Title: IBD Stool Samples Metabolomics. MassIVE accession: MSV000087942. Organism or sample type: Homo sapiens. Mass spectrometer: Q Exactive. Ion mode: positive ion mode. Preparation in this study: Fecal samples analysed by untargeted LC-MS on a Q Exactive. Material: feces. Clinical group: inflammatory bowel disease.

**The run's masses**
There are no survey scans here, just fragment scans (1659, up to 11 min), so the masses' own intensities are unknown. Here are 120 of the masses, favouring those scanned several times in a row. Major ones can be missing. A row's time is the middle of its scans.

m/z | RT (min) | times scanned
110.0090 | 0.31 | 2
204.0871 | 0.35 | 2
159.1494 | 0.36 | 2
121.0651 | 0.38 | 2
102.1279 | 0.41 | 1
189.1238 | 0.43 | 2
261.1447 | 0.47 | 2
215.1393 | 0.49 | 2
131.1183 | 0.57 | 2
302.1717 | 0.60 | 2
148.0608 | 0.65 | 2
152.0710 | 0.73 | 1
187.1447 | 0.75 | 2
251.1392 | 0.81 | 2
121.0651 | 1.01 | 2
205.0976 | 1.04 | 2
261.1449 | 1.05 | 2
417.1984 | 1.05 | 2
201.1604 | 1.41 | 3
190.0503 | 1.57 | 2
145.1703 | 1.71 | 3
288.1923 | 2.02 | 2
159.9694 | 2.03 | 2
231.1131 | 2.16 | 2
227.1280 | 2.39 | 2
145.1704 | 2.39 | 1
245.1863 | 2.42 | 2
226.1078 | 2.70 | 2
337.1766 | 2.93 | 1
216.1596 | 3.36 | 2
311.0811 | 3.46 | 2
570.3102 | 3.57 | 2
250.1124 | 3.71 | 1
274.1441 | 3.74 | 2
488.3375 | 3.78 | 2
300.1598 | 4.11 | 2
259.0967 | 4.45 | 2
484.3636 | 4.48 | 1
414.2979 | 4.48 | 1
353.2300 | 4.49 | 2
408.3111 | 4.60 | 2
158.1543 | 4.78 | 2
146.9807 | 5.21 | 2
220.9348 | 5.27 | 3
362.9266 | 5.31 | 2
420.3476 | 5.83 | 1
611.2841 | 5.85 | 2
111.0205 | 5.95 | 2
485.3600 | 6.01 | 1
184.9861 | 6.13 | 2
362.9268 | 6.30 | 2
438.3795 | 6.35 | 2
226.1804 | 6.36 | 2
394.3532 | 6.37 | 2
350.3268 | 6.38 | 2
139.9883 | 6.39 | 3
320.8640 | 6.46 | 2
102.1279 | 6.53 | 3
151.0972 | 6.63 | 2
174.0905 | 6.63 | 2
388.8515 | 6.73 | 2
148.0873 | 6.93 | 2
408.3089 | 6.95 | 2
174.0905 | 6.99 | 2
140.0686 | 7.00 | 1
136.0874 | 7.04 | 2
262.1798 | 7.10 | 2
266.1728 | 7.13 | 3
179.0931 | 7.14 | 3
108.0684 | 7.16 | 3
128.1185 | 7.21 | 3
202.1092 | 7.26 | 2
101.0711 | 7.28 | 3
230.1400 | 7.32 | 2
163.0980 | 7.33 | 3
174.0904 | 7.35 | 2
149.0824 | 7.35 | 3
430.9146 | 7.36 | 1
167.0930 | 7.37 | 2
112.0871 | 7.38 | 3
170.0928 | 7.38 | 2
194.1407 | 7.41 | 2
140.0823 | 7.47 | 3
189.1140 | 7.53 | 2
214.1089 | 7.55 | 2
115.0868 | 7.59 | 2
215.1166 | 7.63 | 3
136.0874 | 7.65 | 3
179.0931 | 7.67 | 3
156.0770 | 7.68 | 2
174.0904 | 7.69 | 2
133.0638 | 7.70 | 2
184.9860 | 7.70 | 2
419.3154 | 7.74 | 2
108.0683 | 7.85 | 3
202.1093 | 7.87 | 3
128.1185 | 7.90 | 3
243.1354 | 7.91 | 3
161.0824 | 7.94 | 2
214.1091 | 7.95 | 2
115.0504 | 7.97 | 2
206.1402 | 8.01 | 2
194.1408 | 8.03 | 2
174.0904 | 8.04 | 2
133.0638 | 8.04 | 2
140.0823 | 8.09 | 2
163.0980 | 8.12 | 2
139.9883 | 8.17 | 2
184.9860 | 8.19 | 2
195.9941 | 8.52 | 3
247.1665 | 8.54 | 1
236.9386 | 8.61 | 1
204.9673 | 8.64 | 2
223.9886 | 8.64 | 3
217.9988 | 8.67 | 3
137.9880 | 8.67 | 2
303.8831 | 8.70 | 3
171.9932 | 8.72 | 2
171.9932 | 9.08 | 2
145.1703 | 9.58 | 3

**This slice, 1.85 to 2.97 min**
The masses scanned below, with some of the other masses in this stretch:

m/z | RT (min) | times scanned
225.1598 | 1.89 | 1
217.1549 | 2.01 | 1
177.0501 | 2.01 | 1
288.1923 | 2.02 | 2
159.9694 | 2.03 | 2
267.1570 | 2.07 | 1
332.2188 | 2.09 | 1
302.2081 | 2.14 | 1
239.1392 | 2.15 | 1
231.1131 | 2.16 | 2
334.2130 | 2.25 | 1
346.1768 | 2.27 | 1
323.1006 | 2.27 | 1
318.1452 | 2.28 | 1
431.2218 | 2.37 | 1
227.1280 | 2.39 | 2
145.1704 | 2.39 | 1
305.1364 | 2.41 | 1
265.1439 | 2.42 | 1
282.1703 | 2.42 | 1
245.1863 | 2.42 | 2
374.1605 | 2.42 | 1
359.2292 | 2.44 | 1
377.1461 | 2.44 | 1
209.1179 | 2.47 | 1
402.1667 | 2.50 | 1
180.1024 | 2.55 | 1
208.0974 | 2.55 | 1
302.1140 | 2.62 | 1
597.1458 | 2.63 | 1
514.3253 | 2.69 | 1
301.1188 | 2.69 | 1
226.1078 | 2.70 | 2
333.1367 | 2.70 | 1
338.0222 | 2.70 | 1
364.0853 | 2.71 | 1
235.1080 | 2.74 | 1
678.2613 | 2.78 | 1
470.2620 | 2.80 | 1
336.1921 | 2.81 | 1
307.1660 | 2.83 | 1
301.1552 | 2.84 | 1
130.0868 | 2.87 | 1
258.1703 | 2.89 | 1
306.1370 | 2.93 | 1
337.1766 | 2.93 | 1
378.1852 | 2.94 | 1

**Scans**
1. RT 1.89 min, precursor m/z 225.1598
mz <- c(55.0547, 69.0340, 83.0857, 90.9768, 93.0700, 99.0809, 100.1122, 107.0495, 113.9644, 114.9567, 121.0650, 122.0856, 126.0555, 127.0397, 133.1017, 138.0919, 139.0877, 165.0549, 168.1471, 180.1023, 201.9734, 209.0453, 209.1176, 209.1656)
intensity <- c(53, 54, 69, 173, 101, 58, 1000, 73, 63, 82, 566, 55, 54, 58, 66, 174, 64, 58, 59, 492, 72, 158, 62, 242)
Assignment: Best ion formula, uncertain: C12H21N2O2+. Estimated probability 0.77.
Assigned peaks: m/z 55.0547 C4H7+; m/z 69.0340 C4H5O+; m/z 83.0857 C6H11+; m/z 93.0700 C7H9+; m/z 99.0809 C6H11O+; m/z 100.1122 C6H14N+; m/z 107.0495 C7H7O+; m/z 121.0650 C8H9O+; m/z 126.0555 C6H8NO2+; m/z 133.1017 C10H13+; m/z 138.0919 C8H12NO+; m/z 139.0877 C7H11N2O+; m/z 180.1023 C10H14NO2+

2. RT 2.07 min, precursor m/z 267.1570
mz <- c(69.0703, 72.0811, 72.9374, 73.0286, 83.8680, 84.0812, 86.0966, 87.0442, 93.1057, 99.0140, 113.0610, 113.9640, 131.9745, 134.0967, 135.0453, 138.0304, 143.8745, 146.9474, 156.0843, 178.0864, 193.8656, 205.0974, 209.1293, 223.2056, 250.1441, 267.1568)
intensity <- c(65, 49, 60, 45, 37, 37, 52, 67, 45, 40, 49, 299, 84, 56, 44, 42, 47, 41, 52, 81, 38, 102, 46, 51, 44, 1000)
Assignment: Low-mass fragments fit 138.0304 C5H4N3O2+, 134.0967 C9H12N+, 87.0442 C4H7O2+, 86.0966 C5H12N+, 84.0812 C5H10N+, 73.0286 C3H5O2+, 72.0811 C4H10N+, 69.0703 C5H9+. No formula scored well. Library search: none.

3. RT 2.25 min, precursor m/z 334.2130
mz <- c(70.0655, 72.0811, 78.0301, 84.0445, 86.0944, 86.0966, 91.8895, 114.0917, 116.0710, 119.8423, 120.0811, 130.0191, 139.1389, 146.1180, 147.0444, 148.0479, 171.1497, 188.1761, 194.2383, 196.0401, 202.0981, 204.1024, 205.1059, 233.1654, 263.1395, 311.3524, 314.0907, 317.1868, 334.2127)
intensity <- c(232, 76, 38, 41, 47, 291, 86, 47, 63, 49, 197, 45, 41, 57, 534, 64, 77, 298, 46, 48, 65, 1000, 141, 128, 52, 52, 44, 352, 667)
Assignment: Ion C18H28N3O3+, likely [M+H]+ of C18H27N3O3; structure open. Estimated probability 0.94.
Assigned peaks: m/z 70.0655 C4H8N+; m/z 72.0811 C4H10N+; m/z 84.0445 C4H6NO+; m/z 86.0966 C5H12N+; m/z 114.0917 C6H12NO+; m/z 116.0710 C5H10NO2+; m/z 120.0811 C8H10N+; m/z 146.1180 C7H16NO2+; m/z 147.0444 C9H7O2+; m/z 171.1497 C9H19N2O+; m/z 188.1761 C9H22N3O+; m/z 202.0981 C11H12N3O+; m/z 204.1024 C12H14NO2+; m/z 233.1654 C14H21N2O+; m/z 263.1395 C14H19N2O3+; m/z 317.1868 C18H25N2O3+; m/z 334.2127 C18H28N3O3+ (precursor)
Ranked candidates for C18H27N3O3 [M+H]+: 12% CC(=O)NCCCCNCCCNC(=O)C=Cc1ccc(O)cc1 (in silico); 8% CC(=O)NCCCNCCCCNC(=O)C=Cc1ccc(O)cc1 (in silico); 80% other

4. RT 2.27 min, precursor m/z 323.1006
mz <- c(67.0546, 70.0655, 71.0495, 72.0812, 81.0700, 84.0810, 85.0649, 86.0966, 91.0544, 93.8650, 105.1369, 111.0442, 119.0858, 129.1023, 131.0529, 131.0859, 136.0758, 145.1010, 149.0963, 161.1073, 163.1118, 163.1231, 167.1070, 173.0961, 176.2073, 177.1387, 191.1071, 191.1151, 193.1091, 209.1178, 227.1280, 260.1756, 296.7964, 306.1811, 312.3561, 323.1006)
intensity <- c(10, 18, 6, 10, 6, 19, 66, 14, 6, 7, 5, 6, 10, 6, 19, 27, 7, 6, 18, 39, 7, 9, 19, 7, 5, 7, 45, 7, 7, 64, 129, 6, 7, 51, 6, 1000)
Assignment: Ion C16H16N2NaO4+, likely [M+Na]+ of C16H16N2O4; structure open. Estimated probability 0.91. Class: Benzene and substituted derivatives. Another ion of the same compound would help confirm this.
Assigned peaks: m/z 67.0546 C5H7+; m/z 70.0655 C4H8N+; m/z 71.0495 C4H7O+; m/z 72.0812 C4H10N+; m/z 81.0700 C6H9+; m/z 84.0810 C5H10N+; m/z 85.0649 C5H9O+; m/z 91.0544 C7H7+; m/z 111.0442 C6H7O2+; m/z 119.0858 C9H11+; m/z 131.0859 C10H11+; m/z 136.0758 C8H10NO+; m/z 145.1010 C11H13+; m/z 149.0963 C10H13O+; m/z 161.1073 C10H13N2+; m/z 173.0961 C12H13O+; m/z 191.1071 C12H15O2+; m/z 209.1178 C13H16NNa+•; m/z 323.1006 C16H16N2NaO4+ (precursor)

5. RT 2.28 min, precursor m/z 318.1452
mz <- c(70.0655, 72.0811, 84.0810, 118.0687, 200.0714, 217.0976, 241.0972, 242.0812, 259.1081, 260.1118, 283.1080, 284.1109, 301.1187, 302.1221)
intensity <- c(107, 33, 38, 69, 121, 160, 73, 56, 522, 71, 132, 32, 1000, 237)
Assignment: Comes out with scan 4, and together they fit one molecule, C16H16N2O4, as [M+Na]+ there and [M+NH4]+ here. That would make the ion C16H20N3O4+.
Assigned peaks: m/z 70.0655 C4H8N+; m/z 200.0714 C12H10NO2+; m/z 217.0976 C12H13N2O2+; m/z 241.0972 C14H13N2O2+; m/z 242.0812 C14H12NO3+; m/z 259.1081 C14H15N2O3+; m/z 283.1080 C16H15N2O3+; m/z 301.1187 C16H17N2O4+
Ranked candidates for C16H16N2O4 [M+NH4]+: 25% CC(=O)Nc1ccc(O)c(-c2cc(NC(C)=O)ccc2O)c1; 15% CC(=O)Nc1cc(-c2ccc(O)c(NC(C)=O)c2)ccc1O; 60% other

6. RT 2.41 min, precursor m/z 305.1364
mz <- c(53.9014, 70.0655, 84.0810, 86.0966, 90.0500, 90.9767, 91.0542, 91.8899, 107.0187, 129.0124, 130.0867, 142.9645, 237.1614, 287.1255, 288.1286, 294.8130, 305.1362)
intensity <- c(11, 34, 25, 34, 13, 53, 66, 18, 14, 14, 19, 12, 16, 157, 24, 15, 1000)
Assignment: Precursor loses H2O to 287.1255. Low-mass fragments fit 130.0867 C6H12NO2+, 91.0542 C7H7+, 86.0966 C5H12N+, 84.0810 C5H10N+, 70.0655 C4H8N+. No formula scored well. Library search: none.

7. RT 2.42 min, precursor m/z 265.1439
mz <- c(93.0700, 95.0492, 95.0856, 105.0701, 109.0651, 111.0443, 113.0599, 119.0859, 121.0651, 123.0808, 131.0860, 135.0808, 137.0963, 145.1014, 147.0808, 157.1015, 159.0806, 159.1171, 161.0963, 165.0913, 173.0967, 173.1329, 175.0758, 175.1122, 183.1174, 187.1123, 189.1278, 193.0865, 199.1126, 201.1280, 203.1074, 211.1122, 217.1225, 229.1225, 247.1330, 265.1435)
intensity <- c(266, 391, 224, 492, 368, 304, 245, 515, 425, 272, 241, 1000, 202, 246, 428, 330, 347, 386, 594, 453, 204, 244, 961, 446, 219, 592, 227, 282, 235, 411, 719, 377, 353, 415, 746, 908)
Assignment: The ion is C15H21O4+. Estimated probability 1.00.
Assigned peaks: m/z 93.0700 C7H9+; m/z 95.0492 C6H7O+; m/z 95.0856 C7H11+; m/z 105.0701 C8H9+; m/z 109.0651 C7H9O+; m/z 111.0443 C6H7O2+; m/z 113.0599 C6H9O2+; m/z 119.0859 C9H11+; m/z 121.0651 C8H9O+; m/z 123.0808 C8H11O+; m/z 131.0860 C10H11+; m/z 135.0808 C9H11O+; m/z 137.0963 C9H13O+; m/z 145.1014 C11H13+; m/z 147.0808 C10H11O+; m/z 157.1015 C12H13+; m/z 159.0806 C11H11O+; m/z 159.1171 C12H15+; m/z 161.0963 C11H13O+; m/z 165.0913 C10H13O2+; m/z 173.0967 C12H13O+; m/z 173.1329 C13H17+; m/z 175.0758 C11H11O2+; m/z 175.1122 C12H15O+; m/z 183.1174 C14H15+; m/z 187.1123 C13H15O+; m/z 189.1278 C13H17O+; m/z 193.0865 C11H13O3+; m/z 199.1126 C14H15O+; m/z 201.1280 C14H17O+; m/z 203.1074 C13H15O2+; m/z 211.1122 C15H15O+; m/z 217.1225 C14H17O2+; m/z 229.1225 C15H17O2+; m/z 247.1330 C15H19O3+; m/z 265.1435 C15H21O4+ (precursor)

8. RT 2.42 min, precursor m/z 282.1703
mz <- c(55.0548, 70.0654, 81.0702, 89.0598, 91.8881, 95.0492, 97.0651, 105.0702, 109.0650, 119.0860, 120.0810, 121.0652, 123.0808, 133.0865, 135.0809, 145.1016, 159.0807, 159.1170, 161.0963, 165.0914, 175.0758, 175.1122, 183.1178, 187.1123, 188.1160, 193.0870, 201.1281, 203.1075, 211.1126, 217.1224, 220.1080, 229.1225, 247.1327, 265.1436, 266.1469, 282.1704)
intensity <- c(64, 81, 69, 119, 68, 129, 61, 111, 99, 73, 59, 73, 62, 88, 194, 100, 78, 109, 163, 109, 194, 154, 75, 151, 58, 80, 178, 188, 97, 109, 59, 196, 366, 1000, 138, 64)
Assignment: The ion is C15H24NO4+. Estimated probability 1.00.
Assigned peaks: m/z 55.0548 C4H7+; m/z 81.0702 C6H9+; m/z 95.0492 C6H7O+; m/z 97.0651 C6H9O+; m/z 105.0702 C8H9+; m/z 109.0650 C7H9O+; m/z 119.0860 C9H11+; m/z 121.0652 C8H9O+; m/z 123.0808 C8H11O+; m/z 135.0809 C9H11O+; m/z 145.1016 C11H13+; m/z 159.1170 C12H15+; m/z 161.0963 C11H13O+; m/z 165.0914 C10H13O2+; m/z 175.1122 C12H15O+; m/z 183.1178 C14H15+; m/z 187.1123 C13H15O+; m/z 193.0870 C11H13O3+; m/z 201.1281 C14H17O+; m/z 203.1075 C13H15O2+; m/z 211.1126 C15H15O+; m/z 217.1224 C14H17O2+; m/z 229.1225 C15H17O2+; m/z 247.1327 C15H19O3+; m/z 265.1436 C15H21O4+; m/z 282.1704 C15H24NO4+ (precursor)

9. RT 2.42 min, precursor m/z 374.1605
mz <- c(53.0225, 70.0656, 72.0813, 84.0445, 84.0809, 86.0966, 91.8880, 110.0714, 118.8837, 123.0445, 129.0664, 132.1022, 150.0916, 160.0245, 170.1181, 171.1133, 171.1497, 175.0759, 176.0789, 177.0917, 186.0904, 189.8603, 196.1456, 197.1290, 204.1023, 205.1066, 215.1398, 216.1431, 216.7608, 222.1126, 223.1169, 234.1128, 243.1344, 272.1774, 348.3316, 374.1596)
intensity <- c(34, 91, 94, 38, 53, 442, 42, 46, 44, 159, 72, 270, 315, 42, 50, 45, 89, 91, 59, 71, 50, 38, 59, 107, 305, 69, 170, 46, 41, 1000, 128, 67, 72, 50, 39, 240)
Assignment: Ion C20H24NO6+, likely [M+H]+ of C20H23NO6; structure open. Estimated probability 0.91.
Assigned peaks: m/z 70.0656 C4H8N+; m/z 72.0813 C4H10N+; m/z 84.0809 C5H10N+; m/z 86.0966 C5H12N+; m/z 123.0445 C7H7O2+; m/z 132.1022 C6H14NO2+; m/z 150.0916 C9H12NO+; m/z 160.0245 C5H6NO5+; m/z 170.1181 C9H16NO2+; m/z 175.0759 C11H11O2+; m/z 177.0917 C11H13O2+; m/z 204.1023 C12H14NO2+; m/z 222.1126 C12H16NO3+; m/z 234.1128 C13H16NO3+; m/z 374.1596 C20H24NO6+ (precursor)

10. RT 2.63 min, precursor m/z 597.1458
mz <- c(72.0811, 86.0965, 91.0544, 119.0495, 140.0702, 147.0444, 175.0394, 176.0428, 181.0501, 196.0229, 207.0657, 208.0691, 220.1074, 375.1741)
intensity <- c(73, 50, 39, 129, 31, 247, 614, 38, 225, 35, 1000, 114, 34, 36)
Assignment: Best ion formula, uncertain: C26H29O16+. Estimated probability 0.79. Class: Organooxygen compounds.
Assigned peaks: m/z 119.0495 C8H7O+; m/z 147.0444 C9H7O2+; m/z 175.0394 C10H7O3+; m/z 181.0501 C9H9O4+; m/z 207.0657 C11H11O4+

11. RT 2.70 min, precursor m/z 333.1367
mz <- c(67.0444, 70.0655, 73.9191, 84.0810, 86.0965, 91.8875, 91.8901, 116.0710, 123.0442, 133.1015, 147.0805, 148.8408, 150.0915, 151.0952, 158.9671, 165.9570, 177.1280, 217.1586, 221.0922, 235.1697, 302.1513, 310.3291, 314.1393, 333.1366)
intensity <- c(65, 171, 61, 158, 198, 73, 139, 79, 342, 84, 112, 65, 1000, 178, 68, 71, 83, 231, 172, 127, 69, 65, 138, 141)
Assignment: Low-mass fragments fit 150.0915 C9H12NO+, 133.1015 C10H13+, 123.0442 C7H7O2+, 116.0710 C5H10NO2+, 86.0965 C5H12N+, 84.0810 C5H10N+, 70.0655 C4H8N+. Ranked ion formulas (unconfirmed): C18H22ClN2O2+ 0.43. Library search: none.

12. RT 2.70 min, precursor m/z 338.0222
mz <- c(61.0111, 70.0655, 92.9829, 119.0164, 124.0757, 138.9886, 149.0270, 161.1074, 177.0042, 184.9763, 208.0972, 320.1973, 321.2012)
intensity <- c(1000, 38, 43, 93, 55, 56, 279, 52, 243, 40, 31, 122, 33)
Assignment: Low-mass fragments fit 124.0757 C7H10NO+. No formula scored well. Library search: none.

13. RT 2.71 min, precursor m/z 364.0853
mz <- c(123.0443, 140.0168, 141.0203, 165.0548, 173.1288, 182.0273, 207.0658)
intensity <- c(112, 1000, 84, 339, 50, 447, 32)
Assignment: Ion C17H18NO6S+, likely [M+H]+ of C17H17NO6S; structure open. Estimated probability 0.95.
Assigned peaks: m/z 123.0443 C7H7O2+; m/z 140.0168 C6H6NOS+; m/z 165.0548 C9H9O3+; m/z 182.0273 C8H8NO2S+

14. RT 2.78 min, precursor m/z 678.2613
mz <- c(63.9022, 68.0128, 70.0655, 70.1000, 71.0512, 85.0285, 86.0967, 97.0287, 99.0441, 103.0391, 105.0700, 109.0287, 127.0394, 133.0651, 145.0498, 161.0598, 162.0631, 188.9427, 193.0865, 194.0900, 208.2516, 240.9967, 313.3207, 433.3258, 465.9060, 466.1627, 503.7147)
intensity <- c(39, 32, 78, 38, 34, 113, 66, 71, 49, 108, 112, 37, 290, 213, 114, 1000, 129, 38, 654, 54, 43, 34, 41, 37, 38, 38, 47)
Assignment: Level 4: C29H44NO17+.
Assigned peaks: m/z 85.0285 C4H5O2+; m/z 97.0287 C5H5O2+; m/z 99.0441 C5H7O2+; m/z 103.0391 C4H7O3+; m/z 105.0700 C8H9+; m/z 127.0394 C6H7O3+; m/z 133.0651 C9H9O+; m/z 145.0498 C6H9O4+; m/z 161.0598 C10H9O2+; m/z 193.0865 C11H13O3+

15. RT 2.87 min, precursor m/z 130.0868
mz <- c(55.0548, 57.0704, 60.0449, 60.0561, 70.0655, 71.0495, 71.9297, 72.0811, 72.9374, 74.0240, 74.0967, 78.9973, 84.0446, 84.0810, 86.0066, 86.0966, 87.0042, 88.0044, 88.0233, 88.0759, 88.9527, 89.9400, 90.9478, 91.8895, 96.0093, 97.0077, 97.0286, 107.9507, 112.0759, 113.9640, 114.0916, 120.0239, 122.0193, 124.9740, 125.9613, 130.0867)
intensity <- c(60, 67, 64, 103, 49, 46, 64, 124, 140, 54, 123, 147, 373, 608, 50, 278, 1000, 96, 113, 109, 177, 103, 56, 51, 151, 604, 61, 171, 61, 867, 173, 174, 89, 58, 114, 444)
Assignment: Ion C6H12NO2+, likely [M+H]+ of C6H11NO2; structure open. Much of the strong signal is not assigned to this ion.

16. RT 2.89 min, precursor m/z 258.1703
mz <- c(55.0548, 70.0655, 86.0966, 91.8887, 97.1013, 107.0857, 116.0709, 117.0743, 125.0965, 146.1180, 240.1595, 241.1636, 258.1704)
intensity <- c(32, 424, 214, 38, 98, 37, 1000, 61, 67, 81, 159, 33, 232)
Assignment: Level 3: related to the [M+H]+ ion of 3-hydroxyundecanoyl proline, CCCCCCCCC(O)CC(=O)N1CCCC1C(=O)O, with -C3H6 (-42.0470 Da). Formula C13H23NO4, [M+H]+. Probably C3H6 fewer (shorter chain); the site is not known. The formula is firmer than the structure.
Assigned peaks: m/z 55.0548 C4H7+; m/z 70.0655 C4H8N+; m/z 97.1013 C7H13+; m/z 107.0857 C8H11+; m/z 116.0709 C5H10NO2+; m/z 125.0965 C8H13O+; m/z 240.1595 C13H22NO3+; m/z 258.1704 C13H24NO4+ (precursor)

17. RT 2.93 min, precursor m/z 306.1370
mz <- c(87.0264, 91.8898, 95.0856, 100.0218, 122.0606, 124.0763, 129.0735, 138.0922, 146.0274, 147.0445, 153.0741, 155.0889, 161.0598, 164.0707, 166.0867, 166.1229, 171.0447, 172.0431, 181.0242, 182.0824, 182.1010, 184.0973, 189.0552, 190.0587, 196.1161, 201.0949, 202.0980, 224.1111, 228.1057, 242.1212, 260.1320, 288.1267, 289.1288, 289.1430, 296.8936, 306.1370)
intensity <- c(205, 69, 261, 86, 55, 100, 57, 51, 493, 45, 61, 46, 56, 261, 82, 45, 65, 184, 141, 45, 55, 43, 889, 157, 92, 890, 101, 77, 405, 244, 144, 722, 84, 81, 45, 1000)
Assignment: Ion C13H24NO5S+, likely [M+H]+ of C13H23NO5S; structure open. Estimated probability 0.93. Class: Carboxylic acids and derivatives.
Assigned peaks: m/z 87.0264 C4H7S+; m/z 95.0856 C7H11+; m/z 100.0218 C4H6NS+; m/z 122.0606 C7H8NO+; m/z 124.0763 C7H10NO+; m/z 129.0735 C7H13S+; m/z 138.0922 C8H12NO+; m/z 146.0274 C5H8NO2S+; m/z 147.0445 C9H7O2+; m/z 153.0741 C9H13S+; m/z 155.0889 C9H15S+; m/z 161.0598 C10H9O2+; m/z 164.0707 C9H10NO2+; m/z 166.0867 C9H12NO2+; m/z 166.1229 C10H16NO+; m/z 172.0431 C7H10NO2S+; m/z 182.0824 C9H12NO3+; m/z 182.1010 C10H16NS+; m/z 184.0973 C9H14NO3+; m/z 196.1161 C11H18NS+; m/z 201.0949 C10H17O2S+; m/z 224.1111 C12H18NOS+; m/z 228.1057 C11H18NO2S+; m/z 242.1212 C12H20NO2S+; m/z 260.1320 C12H22NO3S+; m/z 288.1267 C13H22NO4S+; m/z 306.1370 C13H24NO5S+ (precursor)

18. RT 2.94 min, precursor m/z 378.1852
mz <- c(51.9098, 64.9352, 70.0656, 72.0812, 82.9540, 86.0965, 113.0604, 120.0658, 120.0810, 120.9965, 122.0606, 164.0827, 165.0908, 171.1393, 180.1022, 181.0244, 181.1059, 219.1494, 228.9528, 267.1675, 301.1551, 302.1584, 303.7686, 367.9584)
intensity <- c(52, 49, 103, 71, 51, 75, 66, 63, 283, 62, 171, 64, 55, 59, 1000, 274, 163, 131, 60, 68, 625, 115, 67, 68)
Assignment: Low-mass fragments fit 122.0606 C7H8NO+, 120.0810 C8H10N+, 120.0658 C4H10NO3+, 86.0965 C5H12N+, 72.0812 C4H10N+, 70.0656 C4H8N+. Ranked ion formulas (unconfirmed): C19H28N3O3S+ 0.41. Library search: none.

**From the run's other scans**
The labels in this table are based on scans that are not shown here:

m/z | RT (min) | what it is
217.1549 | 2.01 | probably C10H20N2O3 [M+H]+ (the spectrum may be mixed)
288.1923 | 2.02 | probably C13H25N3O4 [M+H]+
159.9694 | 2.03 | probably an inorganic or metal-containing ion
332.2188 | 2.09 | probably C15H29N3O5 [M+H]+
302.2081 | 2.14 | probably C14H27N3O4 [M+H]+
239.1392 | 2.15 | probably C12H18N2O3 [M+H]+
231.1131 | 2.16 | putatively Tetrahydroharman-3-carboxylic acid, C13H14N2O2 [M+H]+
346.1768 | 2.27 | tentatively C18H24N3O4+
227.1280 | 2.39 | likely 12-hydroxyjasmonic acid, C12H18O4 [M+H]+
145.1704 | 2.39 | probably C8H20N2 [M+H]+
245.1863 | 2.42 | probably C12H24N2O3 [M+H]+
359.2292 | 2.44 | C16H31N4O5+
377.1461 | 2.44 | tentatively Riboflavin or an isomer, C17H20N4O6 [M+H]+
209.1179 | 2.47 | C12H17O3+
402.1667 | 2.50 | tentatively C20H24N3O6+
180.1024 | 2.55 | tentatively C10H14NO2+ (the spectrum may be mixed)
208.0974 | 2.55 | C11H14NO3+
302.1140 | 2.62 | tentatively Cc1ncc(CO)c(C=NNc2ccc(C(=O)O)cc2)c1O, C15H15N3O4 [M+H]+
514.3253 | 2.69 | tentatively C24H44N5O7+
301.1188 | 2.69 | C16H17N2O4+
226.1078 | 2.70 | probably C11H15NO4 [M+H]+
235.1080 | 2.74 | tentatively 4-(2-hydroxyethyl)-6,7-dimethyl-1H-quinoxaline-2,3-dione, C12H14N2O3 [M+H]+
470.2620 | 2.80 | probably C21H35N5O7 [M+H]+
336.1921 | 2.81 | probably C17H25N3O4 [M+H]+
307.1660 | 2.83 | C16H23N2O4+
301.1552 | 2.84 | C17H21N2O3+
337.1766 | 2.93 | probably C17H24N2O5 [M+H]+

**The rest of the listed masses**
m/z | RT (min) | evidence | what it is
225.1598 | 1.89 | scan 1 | tentatively C12H21N2O2+
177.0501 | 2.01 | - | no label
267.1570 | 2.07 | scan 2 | no label
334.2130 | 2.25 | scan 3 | probably C18H27N3O3 [M+H]+
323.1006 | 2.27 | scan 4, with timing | probably [M+Na]+ of the molecule that gives 318.1452 (C16H16N2O4)
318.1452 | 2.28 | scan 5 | probably C16H16N2O4 [M+NH4]+
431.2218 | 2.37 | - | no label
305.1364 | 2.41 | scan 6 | no label
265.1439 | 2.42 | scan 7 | C15H21O4+
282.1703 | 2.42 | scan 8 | C15H24NO4+
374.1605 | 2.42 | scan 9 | probably C20H23NO6 [M+H]+
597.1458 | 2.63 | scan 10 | tentatively C26H29O16+
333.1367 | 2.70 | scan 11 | no label
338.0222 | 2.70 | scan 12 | no label
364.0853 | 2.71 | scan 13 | probably C17H17NO6S [M+H]+
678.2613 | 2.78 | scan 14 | C29H44NO17+
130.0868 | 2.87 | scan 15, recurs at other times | probably C6H11NO2 [M+H]+ (the spectrum may be mixed) (perhaps background, or a peak's tail)
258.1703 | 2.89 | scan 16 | probably C13H23NO4 [M+H]+
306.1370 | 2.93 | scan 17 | probably C13H23NO5S [M+H]+
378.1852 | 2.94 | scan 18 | no label

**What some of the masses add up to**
- At 2.28 min, 2 masses probably come from one molecule, C16H16N2O4: 318.1452 [M+NH4]+ and 323.1006 [M+Na]+.